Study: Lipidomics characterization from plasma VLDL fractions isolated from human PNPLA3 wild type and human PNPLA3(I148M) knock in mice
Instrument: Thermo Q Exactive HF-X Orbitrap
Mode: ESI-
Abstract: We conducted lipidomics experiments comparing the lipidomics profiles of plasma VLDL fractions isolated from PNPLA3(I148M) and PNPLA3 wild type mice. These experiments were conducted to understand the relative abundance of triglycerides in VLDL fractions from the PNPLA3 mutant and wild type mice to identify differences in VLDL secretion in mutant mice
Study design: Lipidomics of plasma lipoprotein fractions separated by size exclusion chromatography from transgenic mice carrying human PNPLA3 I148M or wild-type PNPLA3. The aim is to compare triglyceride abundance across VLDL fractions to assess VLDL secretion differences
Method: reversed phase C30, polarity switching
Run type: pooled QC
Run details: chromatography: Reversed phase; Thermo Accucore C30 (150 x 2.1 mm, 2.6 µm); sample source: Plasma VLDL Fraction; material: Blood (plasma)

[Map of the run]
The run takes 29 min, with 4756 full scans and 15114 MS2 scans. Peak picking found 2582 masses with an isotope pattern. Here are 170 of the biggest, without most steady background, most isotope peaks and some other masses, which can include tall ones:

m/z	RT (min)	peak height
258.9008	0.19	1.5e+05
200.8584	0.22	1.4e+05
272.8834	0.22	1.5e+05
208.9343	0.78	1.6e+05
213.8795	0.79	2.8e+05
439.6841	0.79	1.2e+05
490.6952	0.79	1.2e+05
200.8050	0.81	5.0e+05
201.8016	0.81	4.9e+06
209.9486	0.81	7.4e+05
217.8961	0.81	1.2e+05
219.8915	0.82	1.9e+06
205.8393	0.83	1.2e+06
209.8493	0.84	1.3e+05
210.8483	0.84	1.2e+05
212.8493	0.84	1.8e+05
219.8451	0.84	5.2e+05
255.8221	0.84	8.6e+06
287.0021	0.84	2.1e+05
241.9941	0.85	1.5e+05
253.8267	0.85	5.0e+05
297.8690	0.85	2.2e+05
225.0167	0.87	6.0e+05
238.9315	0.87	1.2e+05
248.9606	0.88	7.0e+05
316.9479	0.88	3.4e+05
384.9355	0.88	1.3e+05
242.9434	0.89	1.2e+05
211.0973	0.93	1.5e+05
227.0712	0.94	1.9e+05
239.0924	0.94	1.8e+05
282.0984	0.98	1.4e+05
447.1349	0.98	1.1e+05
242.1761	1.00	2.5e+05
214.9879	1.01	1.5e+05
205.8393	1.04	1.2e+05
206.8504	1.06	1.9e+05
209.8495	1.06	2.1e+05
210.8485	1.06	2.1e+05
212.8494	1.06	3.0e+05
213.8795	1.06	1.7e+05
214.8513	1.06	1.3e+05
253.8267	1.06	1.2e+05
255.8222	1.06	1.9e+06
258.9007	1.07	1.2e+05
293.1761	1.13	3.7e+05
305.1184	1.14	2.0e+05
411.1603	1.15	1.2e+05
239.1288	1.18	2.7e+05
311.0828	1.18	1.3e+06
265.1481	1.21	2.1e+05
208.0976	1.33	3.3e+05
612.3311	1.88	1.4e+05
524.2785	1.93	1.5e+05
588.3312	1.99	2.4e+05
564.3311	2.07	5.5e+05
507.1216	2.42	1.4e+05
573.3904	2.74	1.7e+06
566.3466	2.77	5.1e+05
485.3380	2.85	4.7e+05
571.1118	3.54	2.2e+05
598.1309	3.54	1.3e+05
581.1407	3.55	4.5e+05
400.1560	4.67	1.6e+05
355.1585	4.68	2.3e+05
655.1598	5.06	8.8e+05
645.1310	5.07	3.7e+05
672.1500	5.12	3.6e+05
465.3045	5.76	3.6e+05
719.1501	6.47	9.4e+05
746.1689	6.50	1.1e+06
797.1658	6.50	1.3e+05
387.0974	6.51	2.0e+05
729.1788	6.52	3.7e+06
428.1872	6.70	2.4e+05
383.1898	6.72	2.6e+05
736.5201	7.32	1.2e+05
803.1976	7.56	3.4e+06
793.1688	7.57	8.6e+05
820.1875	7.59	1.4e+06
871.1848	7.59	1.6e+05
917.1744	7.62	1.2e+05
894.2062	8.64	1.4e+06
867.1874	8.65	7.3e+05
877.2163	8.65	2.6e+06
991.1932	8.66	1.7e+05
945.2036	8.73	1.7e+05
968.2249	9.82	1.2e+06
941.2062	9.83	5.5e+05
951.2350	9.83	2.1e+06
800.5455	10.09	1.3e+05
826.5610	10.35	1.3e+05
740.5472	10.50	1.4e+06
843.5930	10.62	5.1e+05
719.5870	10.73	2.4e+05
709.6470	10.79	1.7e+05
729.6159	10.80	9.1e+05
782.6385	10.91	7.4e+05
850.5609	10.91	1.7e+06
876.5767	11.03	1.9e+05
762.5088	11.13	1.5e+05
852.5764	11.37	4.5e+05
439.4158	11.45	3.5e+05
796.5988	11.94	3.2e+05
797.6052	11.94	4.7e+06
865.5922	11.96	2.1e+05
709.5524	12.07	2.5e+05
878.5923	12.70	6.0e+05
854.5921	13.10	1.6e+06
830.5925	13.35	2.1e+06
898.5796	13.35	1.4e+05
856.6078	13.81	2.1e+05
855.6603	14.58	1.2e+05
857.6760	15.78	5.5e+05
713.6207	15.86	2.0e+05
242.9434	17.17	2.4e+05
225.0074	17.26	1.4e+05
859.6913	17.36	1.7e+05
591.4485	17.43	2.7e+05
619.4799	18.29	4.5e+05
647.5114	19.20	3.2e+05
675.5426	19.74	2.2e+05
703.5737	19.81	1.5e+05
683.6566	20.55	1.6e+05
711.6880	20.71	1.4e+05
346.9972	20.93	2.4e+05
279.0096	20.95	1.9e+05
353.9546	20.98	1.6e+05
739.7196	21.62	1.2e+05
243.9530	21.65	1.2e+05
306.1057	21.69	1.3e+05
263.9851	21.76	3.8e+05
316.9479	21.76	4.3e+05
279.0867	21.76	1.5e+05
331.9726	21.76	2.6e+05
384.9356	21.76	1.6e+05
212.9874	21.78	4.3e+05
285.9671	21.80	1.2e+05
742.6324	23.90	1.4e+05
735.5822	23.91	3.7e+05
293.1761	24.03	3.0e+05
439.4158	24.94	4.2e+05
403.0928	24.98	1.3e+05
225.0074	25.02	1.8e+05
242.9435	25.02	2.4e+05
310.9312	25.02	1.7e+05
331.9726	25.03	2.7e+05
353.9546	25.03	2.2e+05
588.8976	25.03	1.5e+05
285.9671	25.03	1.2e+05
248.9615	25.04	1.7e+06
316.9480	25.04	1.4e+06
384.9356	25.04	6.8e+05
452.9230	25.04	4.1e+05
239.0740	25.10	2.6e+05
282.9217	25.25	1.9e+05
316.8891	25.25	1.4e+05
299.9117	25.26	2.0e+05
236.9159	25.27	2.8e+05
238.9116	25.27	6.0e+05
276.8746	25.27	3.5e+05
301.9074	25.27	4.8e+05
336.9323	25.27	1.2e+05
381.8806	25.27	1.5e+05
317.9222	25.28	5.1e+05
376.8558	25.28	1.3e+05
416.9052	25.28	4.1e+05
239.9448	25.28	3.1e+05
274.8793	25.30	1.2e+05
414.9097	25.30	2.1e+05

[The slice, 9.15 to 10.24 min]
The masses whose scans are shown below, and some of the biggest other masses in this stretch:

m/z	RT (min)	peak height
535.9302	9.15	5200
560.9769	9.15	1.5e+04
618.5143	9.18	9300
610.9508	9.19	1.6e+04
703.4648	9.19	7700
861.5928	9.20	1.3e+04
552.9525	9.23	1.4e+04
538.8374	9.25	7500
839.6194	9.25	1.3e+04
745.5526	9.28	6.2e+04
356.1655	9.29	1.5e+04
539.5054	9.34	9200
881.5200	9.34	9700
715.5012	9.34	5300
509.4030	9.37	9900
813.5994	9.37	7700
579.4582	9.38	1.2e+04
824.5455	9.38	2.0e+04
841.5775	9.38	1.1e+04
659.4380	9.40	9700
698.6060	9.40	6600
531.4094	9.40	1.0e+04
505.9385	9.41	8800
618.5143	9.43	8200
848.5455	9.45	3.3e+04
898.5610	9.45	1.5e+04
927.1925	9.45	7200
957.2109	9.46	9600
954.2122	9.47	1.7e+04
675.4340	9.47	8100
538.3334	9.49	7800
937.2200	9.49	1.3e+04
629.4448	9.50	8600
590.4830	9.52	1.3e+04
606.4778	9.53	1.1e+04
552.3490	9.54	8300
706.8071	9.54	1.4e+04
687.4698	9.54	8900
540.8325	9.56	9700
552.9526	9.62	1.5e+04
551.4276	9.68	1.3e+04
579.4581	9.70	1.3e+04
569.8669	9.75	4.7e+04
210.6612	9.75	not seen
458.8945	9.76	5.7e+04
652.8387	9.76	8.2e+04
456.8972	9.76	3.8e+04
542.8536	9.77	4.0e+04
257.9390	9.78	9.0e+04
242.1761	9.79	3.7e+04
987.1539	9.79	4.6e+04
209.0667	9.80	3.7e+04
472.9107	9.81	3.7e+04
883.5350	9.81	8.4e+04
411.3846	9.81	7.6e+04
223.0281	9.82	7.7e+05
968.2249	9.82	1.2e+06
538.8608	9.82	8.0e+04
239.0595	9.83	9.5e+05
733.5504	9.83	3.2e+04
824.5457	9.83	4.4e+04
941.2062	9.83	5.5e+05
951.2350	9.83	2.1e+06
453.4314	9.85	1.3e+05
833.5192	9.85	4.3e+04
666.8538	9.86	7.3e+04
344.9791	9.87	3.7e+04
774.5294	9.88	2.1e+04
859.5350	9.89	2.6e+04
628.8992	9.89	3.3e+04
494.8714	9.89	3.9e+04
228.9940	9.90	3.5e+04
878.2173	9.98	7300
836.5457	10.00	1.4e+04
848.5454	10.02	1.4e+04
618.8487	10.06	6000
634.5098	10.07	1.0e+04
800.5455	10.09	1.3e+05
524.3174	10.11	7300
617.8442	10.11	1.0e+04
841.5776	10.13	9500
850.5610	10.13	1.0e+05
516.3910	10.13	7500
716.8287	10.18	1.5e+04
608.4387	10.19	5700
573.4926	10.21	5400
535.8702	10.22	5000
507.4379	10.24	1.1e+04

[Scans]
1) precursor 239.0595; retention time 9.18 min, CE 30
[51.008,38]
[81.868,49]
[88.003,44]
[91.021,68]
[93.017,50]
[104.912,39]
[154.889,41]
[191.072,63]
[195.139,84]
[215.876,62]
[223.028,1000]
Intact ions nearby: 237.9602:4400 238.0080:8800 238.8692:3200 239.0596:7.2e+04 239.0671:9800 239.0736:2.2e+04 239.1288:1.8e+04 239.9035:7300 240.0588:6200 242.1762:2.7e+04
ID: Ranked ion formulas (unconfirmed): C8H15O6S-, score 0.20.

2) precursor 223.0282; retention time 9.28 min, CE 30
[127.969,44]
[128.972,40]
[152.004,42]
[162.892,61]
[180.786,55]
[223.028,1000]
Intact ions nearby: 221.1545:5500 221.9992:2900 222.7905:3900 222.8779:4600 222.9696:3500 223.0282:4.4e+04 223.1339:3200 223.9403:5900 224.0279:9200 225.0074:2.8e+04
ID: Reads as inorganic or metal-containing ion. (p = 0.65)

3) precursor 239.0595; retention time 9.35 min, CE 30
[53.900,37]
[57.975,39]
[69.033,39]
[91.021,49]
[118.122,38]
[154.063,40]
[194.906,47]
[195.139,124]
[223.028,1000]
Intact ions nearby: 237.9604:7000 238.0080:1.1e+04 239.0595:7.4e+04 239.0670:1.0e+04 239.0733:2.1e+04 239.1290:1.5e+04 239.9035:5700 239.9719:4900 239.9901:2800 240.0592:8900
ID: Ranked ion formulas (unconfirmed): C11H12ClN2O2-, score 0.34; C8H15O6S-, score 0.11.

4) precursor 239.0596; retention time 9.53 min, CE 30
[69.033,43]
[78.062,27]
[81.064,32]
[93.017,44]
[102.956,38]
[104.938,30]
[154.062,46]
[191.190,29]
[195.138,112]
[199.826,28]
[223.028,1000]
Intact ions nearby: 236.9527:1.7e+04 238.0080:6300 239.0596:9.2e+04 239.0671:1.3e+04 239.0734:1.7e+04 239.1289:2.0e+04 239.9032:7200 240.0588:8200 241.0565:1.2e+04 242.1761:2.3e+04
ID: Ranked ion formulas (unconfirmed): C8H15O6S-, score 0.31.

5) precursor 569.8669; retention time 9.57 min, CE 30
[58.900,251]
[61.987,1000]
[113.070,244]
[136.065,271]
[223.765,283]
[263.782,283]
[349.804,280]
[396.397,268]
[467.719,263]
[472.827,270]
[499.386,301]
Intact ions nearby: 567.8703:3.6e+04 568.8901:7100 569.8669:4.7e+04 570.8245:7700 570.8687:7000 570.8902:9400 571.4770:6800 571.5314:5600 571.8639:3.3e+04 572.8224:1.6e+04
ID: Reads as inorganic or metal-containing ion. (p = 0.65)

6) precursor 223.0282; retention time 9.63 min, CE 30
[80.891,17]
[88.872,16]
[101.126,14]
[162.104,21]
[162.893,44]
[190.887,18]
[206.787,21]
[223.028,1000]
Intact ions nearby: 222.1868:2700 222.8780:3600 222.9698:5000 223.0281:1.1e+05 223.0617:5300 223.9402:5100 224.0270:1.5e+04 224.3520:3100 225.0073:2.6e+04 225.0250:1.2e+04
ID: Reads as inorganic or metal-containing ion. (p = 0.65)

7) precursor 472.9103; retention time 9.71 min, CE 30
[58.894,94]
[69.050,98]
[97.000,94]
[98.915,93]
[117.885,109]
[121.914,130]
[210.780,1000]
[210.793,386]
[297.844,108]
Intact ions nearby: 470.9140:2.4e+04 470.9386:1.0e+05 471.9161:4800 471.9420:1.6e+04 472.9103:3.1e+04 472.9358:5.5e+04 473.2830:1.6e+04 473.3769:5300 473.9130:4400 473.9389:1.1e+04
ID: Reads as inorganic or metal-containing ion. (p = 0.65) The spectrum may be mixed.

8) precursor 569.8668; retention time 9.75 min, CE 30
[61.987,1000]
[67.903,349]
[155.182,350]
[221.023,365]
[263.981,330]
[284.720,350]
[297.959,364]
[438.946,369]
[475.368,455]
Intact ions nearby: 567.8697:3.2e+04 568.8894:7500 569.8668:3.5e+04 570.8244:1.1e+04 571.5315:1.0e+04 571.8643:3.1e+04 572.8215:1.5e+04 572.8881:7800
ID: Reads as inorganic or metal-containing ion. (p = 0.65)

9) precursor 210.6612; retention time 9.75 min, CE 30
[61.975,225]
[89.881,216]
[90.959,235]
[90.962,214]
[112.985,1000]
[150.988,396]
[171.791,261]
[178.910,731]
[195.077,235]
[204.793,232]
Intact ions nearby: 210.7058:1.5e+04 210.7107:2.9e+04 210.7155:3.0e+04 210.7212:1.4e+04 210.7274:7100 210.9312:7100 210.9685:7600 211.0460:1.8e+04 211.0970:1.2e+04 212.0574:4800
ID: Reads as inorganic or metal-containing ion. (p = 0.65)

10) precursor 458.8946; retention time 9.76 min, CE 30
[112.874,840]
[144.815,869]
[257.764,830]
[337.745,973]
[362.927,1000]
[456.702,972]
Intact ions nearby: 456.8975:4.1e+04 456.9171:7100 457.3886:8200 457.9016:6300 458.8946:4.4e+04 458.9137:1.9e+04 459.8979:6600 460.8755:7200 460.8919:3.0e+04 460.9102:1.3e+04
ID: Reads as inorganic or metal-containing ion. (p = 0.65)

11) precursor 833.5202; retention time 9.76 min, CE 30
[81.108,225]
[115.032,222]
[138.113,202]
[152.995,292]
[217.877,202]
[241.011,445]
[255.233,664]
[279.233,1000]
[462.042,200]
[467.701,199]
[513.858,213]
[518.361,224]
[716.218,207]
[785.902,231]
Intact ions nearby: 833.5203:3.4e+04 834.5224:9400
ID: [M-H]- of PI 16:0_18:2, C43H79O13P (rule-based lipid annotation).
Peak formulas, by exact mass:
- 152.995 = C3H6O5P-
- 241.011 = C6H10O8P-
- 255.233 = C16H31O2-
- 279.233 = C18H31O2-
- 518.361 = C31H50O6-•

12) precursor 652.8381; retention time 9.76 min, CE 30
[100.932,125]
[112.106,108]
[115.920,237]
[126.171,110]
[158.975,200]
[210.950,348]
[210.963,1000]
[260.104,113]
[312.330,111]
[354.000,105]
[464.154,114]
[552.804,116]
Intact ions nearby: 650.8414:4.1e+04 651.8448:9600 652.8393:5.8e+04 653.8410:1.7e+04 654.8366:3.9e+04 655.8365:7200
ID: Reads as inorganic or metal-containing ion. (p = 0.65)

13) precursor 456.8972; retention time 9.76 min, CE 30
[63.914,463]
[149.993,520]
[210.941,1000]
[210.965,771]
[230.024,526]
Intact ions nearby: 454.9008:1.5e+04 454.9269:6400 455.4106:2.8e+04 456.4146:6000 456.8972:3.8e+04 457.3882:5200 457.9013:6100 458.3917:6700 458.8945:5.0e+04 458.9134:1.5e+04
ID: Reads as inorganic or metal-containing ion. (p = 0.65)

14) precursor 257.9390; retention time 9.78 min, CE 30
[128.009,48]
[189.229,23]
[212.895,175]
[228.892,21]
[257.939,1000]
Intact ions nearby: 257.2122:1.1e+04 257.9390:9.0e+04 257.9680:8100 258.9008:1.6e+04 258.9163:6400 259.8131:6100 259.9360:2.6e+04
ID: Reads as inorganic or metal-containing ion. (p = 0.65)

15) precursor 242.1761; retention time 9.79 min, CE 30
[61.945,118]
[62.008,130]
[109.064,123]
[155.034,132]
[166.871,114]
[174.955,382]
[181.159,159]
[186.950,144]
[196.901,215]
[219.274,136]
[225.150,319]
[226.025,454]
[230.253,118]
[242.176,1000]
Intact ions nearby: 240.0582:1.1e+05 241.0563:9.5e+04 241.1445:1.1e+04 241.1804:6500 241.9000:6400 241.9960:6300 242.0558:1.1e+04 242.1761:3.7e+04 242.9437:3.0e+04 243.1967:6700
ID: Best ion formula, uncertain: C13H24NO3-. This spectrum alone may not be enough to confirm it. Much of the strong signal is not assigned to this ion.

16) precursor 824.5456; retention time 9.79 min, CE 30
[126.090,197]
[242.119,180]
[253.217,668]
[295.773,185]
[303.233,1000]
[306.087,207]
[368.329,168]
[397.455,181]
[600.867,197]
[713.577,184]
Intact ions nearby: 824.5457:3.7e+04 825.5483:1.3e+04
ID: Probably PC 36:5, C44H78NO8P, as [M+HCOO]-. (p = 0.75).
Peak formulas, by exact mass:
- 242.119 = C15H16NO2-
- 253.217 = C16H29O2-
- 303.233 = C20H31O2-
- 306.087 = C12H19O7P-•

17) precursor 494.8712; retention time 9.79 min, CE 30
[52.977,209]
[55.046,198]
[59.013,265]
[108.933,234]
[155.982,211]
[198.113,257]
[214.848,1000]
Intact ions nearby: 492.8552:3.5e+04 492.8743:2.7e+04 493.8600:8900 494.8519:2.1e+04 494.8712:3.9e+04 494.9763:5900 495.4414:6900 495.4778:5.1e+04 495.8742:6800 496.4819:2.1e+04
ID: Reads as inorganic or metal-containing ion. (p = 0.65)

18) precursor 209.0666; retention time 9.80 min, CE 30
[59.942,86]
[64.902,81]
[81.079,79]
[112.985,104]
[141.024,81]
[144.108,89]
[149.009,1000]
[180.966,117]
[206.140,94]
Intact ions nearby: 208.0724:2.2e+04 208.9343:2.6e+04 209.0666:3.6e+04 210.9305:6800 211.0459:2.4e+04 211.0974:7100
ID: Best ion formula, uncertain: C7H13O7-. (p = 0.58).
Peak formulas, by exact mass:
- 149.009 = C4H5O6- loss of C3H8O

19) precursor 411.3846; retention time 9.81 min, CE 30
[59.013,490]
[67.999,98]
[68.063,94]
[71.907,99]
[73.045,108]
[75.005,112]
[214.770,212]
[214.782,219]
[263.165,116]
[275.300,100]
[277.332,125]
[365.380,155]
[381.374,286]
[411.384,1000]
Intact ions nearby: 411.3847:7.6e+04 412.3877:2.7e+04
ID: Best ion formula, uncertain: C26H51O3-. A better scan would help confirm this.

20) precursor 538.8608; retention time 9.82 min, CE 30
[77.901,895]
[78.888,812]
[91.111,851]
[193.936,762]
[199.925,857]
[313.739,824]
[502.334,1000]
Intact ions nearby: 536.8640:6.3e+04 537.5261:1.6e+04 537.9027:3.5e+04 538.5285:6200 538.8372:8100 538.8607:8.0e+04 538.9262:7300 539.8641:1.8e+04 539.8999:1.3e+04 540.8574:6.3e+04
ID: Reads as inorganic or metal-containing ion. (p = 0.65)

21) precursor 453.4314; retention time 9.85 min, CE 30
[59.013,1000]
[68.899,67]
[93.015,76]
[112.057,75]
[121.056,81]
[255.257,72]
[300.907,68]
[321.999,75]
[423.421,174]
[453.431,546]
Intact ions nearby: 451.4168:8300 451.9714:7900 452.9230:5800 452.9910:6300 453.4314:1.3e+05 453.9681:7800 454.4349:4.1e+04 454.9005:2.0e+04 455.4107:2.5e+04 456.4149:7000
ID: Best ion formula, uncertain: C29H57O3-. (p = 0.59).
Peak formulas, by exact mass:
- 59.013 = C2H3O2-
- 453.431 = precursor

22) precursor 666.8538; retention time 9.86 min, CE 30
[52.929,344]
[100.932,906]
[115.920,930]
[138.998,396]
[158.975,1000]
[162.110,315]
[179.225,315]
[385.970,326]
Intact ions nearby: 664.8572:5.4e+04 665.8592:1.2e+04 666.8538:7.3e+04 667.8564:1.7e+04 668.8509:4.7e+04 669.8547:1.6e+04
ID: Reads as inorganic or metal-containing ion. A better scan would help confirm this. (p = 0.78)

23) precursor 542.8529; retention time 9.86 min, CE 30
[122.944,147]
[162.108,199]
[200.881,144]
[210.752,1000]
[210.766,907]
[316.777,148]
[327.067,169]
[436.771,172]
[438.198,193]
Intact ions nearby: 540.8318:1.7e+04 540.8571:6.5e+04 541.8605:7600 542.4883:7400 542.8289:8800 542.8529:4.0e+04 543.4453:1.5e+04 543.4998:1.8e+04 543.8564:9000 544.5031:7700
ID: Reads as inorganic or metal-containing ion. (p = 0.65)

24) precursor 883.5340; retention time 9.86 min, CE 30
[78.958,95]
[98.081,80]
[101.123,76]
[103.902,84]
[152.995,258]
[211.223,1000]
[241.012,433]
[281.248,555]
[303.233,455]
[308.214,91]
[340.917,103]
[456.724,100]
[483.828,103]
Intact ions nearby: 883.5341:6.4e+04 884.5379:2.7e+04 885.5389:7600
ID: Level 3: PI 18:1_20:4 | C47H81O13P | [M-H]-.
Peak formulas, by exact mass:
- 78.958 = O3P-
- 152.995 = C3H6O5P-
- 241.012 = C6H10O8P-
- 281.248 = C18H33O2-
- 303.233 = C20H31O2-

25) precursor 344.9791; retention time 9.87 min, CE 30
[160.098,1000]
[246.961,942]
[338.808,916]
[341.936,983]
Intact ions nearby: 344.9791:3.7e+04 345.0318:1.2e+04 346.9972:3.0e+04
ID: Reads as inorganic or metal-containing ion. (p = 0.65)

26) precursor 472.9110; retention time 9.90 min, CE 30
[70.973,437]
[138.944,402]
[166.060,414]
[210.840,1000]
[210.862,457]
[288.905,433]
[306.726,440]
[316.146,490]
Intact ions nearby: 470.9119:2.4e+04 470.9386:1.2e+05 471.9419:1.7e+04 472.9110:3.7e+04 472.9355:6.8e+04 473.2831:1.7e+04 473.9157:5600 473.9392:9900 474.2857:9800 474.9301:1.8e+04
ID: Reads as inorganic or metal-containing ion. (p = 0.65) The spectrum may be mixed.

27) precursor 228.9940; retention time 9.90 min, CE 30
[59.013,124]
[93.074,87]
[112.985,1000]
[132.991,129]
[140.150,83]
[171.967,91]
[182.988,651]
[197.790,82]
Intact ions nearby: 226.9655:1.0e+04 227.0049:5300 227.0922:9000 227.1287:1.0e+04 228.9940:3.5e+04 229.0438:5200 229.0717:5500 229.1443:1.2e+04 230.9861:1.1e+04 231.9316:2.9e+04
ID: The ion is C4H3F6O4-. (p = 0.96). Class: Organooxygen compounds. A better scan would help confirm this.
Peak formulas, by exact mass:
- 59.013 = C2H3O2-
- 112.985 = C2F3O2-
- 132.991 = C2HF4O2- loss of C2H2F2O2
- 182.988 = C3HF6O2- loss of CH2O2

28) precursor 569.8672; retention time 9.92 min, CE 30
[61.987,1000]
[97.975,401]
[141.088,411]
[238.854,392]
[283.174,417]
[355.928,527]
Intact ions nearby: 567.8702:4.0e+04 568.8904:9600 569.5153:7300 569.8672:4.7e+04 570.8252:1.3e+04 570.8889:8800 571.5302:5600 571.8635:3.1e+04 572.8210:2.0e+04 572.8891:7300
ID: Reads as inorganic or metal-containing ion. (p = 0.65)

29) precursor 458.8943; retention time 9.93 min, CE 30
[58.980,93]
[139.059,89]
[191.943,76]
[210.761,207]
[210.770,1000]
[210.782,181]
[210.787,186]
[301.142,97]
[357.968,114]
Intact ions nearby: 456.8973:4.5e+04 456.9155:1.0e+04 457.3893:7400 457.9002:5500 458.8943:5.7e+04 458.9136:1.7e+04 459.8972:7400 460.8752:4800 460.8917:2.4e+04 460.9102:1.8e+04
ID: Reads as inorganic or metal-containing ion. (p = 0.65)

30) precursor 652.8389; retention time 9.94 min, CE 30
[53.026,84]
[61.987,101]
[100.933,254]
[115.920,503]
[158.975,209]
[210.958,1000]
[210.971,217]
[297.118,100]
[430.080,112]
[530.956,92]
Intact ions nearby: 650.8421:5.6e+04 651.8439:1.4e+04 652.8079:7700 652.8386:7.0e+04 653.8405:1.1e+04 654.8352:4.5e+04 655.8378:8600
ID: Reads as inorganic or metal-containing ion. (p = 0.65)

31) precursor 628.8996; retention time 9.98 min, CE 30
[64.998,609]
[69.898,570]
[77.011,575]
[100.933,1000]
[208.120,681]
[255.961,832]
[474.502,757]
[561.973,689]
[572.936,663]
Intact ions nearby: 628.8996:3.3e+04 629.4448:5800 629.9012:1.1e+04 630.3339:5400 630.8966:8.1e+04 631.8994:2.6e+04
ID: Reads as inorganic or metal-containing ion. (p = 0.65)

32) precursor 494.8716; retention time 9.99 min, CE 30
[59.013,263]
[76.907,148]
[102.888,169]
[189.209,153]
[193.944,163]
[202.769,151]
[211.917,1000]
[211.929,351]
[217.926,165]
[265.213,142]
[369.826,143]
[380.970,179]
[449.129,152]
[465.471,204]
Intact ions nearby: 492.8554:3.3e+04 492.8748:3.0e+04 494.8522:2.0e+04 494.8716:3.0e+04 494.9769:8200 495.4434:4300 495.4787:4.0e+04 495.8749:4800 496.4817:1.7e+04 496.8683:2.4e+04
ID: Reads as inorganic or metal-containing ion. (p = 0.65)

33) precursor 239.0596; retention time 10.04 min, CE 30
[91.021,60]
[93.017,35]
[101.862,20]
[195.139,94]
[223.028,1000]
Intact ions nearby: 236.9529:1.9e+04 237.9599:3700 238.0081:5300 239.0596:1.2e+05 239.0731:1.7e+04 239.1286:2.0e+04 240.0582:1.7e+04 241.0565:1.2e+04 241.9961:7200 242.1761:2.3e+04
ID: Ranked ion formulas (unconfirmed): C6H9F2N4O4-, score 0.86; C8H15O6S-, score 0.09. Top candidate: [M-H]- of C6H10F2N4O4.

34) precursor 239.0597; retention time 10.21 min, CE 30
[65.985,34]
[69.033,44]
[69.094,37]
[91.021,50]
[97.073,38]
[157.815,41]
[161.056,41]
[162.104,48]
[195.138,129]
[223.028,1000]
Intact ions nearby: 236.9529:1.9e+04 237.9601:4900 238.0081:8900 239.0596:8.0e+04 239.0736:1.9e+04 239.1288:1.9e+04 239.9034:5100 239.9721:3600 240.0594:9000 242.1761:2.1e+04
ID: Ranked ion formulas (unconfirmed): C8H15O6S-, score 0.25.

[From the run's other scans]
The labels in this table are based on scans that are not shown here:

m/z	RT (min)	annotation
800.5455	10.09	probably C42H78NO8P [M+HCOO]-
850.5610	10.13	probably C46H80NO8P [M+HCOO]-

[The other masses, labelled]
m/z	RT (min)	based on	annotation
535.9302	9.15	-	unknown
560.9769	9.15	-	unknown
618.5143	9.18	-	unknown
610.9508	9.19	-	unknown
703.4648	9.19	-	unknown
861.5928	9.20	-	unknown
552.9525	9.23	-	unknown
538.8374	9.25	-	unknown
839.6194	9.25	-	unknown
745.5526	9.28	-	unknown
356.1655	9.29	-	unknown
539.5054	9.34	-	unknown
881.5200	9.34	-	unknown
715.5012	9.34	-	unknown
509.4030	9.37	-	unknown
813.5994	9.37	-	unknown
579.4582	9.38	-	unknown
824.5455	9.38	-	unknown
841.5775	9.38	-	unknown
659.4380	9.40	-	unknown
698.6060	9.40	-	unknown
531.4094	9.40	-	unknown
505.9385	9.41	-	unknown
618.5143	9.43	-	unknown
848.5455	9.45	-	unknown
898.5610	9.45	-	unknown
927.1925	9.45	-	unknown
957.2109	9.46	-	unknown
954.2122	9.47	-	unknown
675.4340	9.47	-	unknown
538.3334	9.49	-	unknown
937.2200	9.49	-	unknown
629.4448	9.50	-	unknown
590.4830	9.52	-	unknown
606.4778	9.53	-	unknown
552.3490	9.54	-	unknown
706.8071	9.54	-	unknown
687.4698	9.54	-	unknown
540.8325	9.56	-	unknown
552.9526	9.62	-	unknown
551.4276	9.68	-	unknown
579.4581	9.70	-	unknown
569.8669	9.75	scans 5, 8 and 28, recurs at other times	probably an inorganic or metal-containing ion (perhaps background, or a peak's tail)
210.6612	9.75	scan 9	probably an inorganic or metal-containing ion (not in the survey scan, so doubtful)
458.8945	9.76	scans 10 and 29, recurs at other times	probably an inorganic or metal-containing ion (perhaps background, or a peak's tail)
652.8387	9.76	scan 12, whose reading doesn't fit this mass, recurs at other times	unknown (perhaps background, or a peak's tail)
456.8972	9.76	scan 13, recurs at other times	probably an inorganic or metal-containing ion (perhaps background, or a peak's tail)
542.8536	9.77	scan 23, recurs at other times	probably an inorganic or metal-containing ion (perhaps background, or a peak's tail)
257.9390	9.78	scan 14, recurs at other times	probably an inorganic or metal-containing ion (perhaps background, or a peak's tail)
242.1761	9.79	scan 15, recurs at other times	tentatively C13H24NO3- (the spectrum may be mixed) (perhaps background, or a peak's tail)
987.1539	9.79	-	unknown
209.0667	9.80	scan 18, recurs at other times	tentatively C7H13O7- (perhaps background, or a peak's tail)
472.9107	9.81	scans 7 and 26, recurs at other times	probably an inorganic or metal-containing ion (perhaps background, or a peak's tail)
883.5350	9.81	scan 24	PI 18:1_20:4, C47H81O13P [M-H]-
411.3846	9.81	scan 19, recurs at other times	tentatively C26H51O3- (perhaps background, or a peak's tail)
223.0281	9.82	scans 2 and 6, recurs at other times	probably an inorganic or metal-containing ion (perhaps background, or a peak's tail)
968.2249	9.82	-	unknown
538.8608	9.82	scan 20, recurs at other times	probably an inorganic or metal-containing ion (perhaps background, or a peak's tail)
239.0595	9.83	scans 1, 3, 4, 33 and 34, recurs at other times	unknown (perhaps background, or a peak's tail)
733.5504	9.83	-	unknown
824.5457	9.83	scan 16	likely PC 36:5, C44H78NO8P [M+HCOO]-
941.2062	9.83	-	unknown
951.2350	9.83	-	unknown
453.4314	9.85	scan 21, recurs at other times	tentatively C29H57O3- (perhaps background, or a peak's tail)
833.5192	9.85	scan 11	PI 16:0_18:2, C43H79O13P [M-H]-
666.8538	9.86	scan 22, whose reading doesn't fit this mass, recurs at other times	unknown (perhaps background, or a peak's tail)
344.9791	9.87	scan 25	probably an inorganic or metal-containing ion
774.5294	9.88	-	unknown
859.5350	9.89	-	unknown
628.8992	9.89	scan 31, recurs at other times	probably an inorganic or metal-containing ion (perhaps background, or a peak's tail)
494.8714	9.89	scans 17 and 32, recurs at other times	probably an inorganic or metal-containing ion (perhaps background, or a peak's tail)
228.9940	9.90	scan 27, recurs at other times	probably C4H3F6O4- (perhaps background, or a peak's tail)
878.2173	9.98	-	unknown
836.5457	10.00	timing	probably [M-H+CH3COONa]- of the molecule that gives 800.5455 (C42H78NO8P)
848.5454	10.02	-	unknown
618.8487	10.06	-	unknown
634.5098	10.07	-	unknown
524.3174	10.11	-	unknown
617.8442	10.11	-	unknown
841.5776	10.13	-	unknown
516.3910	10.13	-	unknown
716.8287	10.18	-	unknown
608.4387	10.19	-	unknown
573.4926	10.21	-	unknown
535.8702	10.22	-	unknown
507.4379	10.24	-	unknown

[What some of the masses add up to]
- At 10.09 min, 2 masses probably come from one molecule, C42H78NO8P: 800.5455 [M+HCOO]- and 836.5457 [M-H+CH3COONa]-.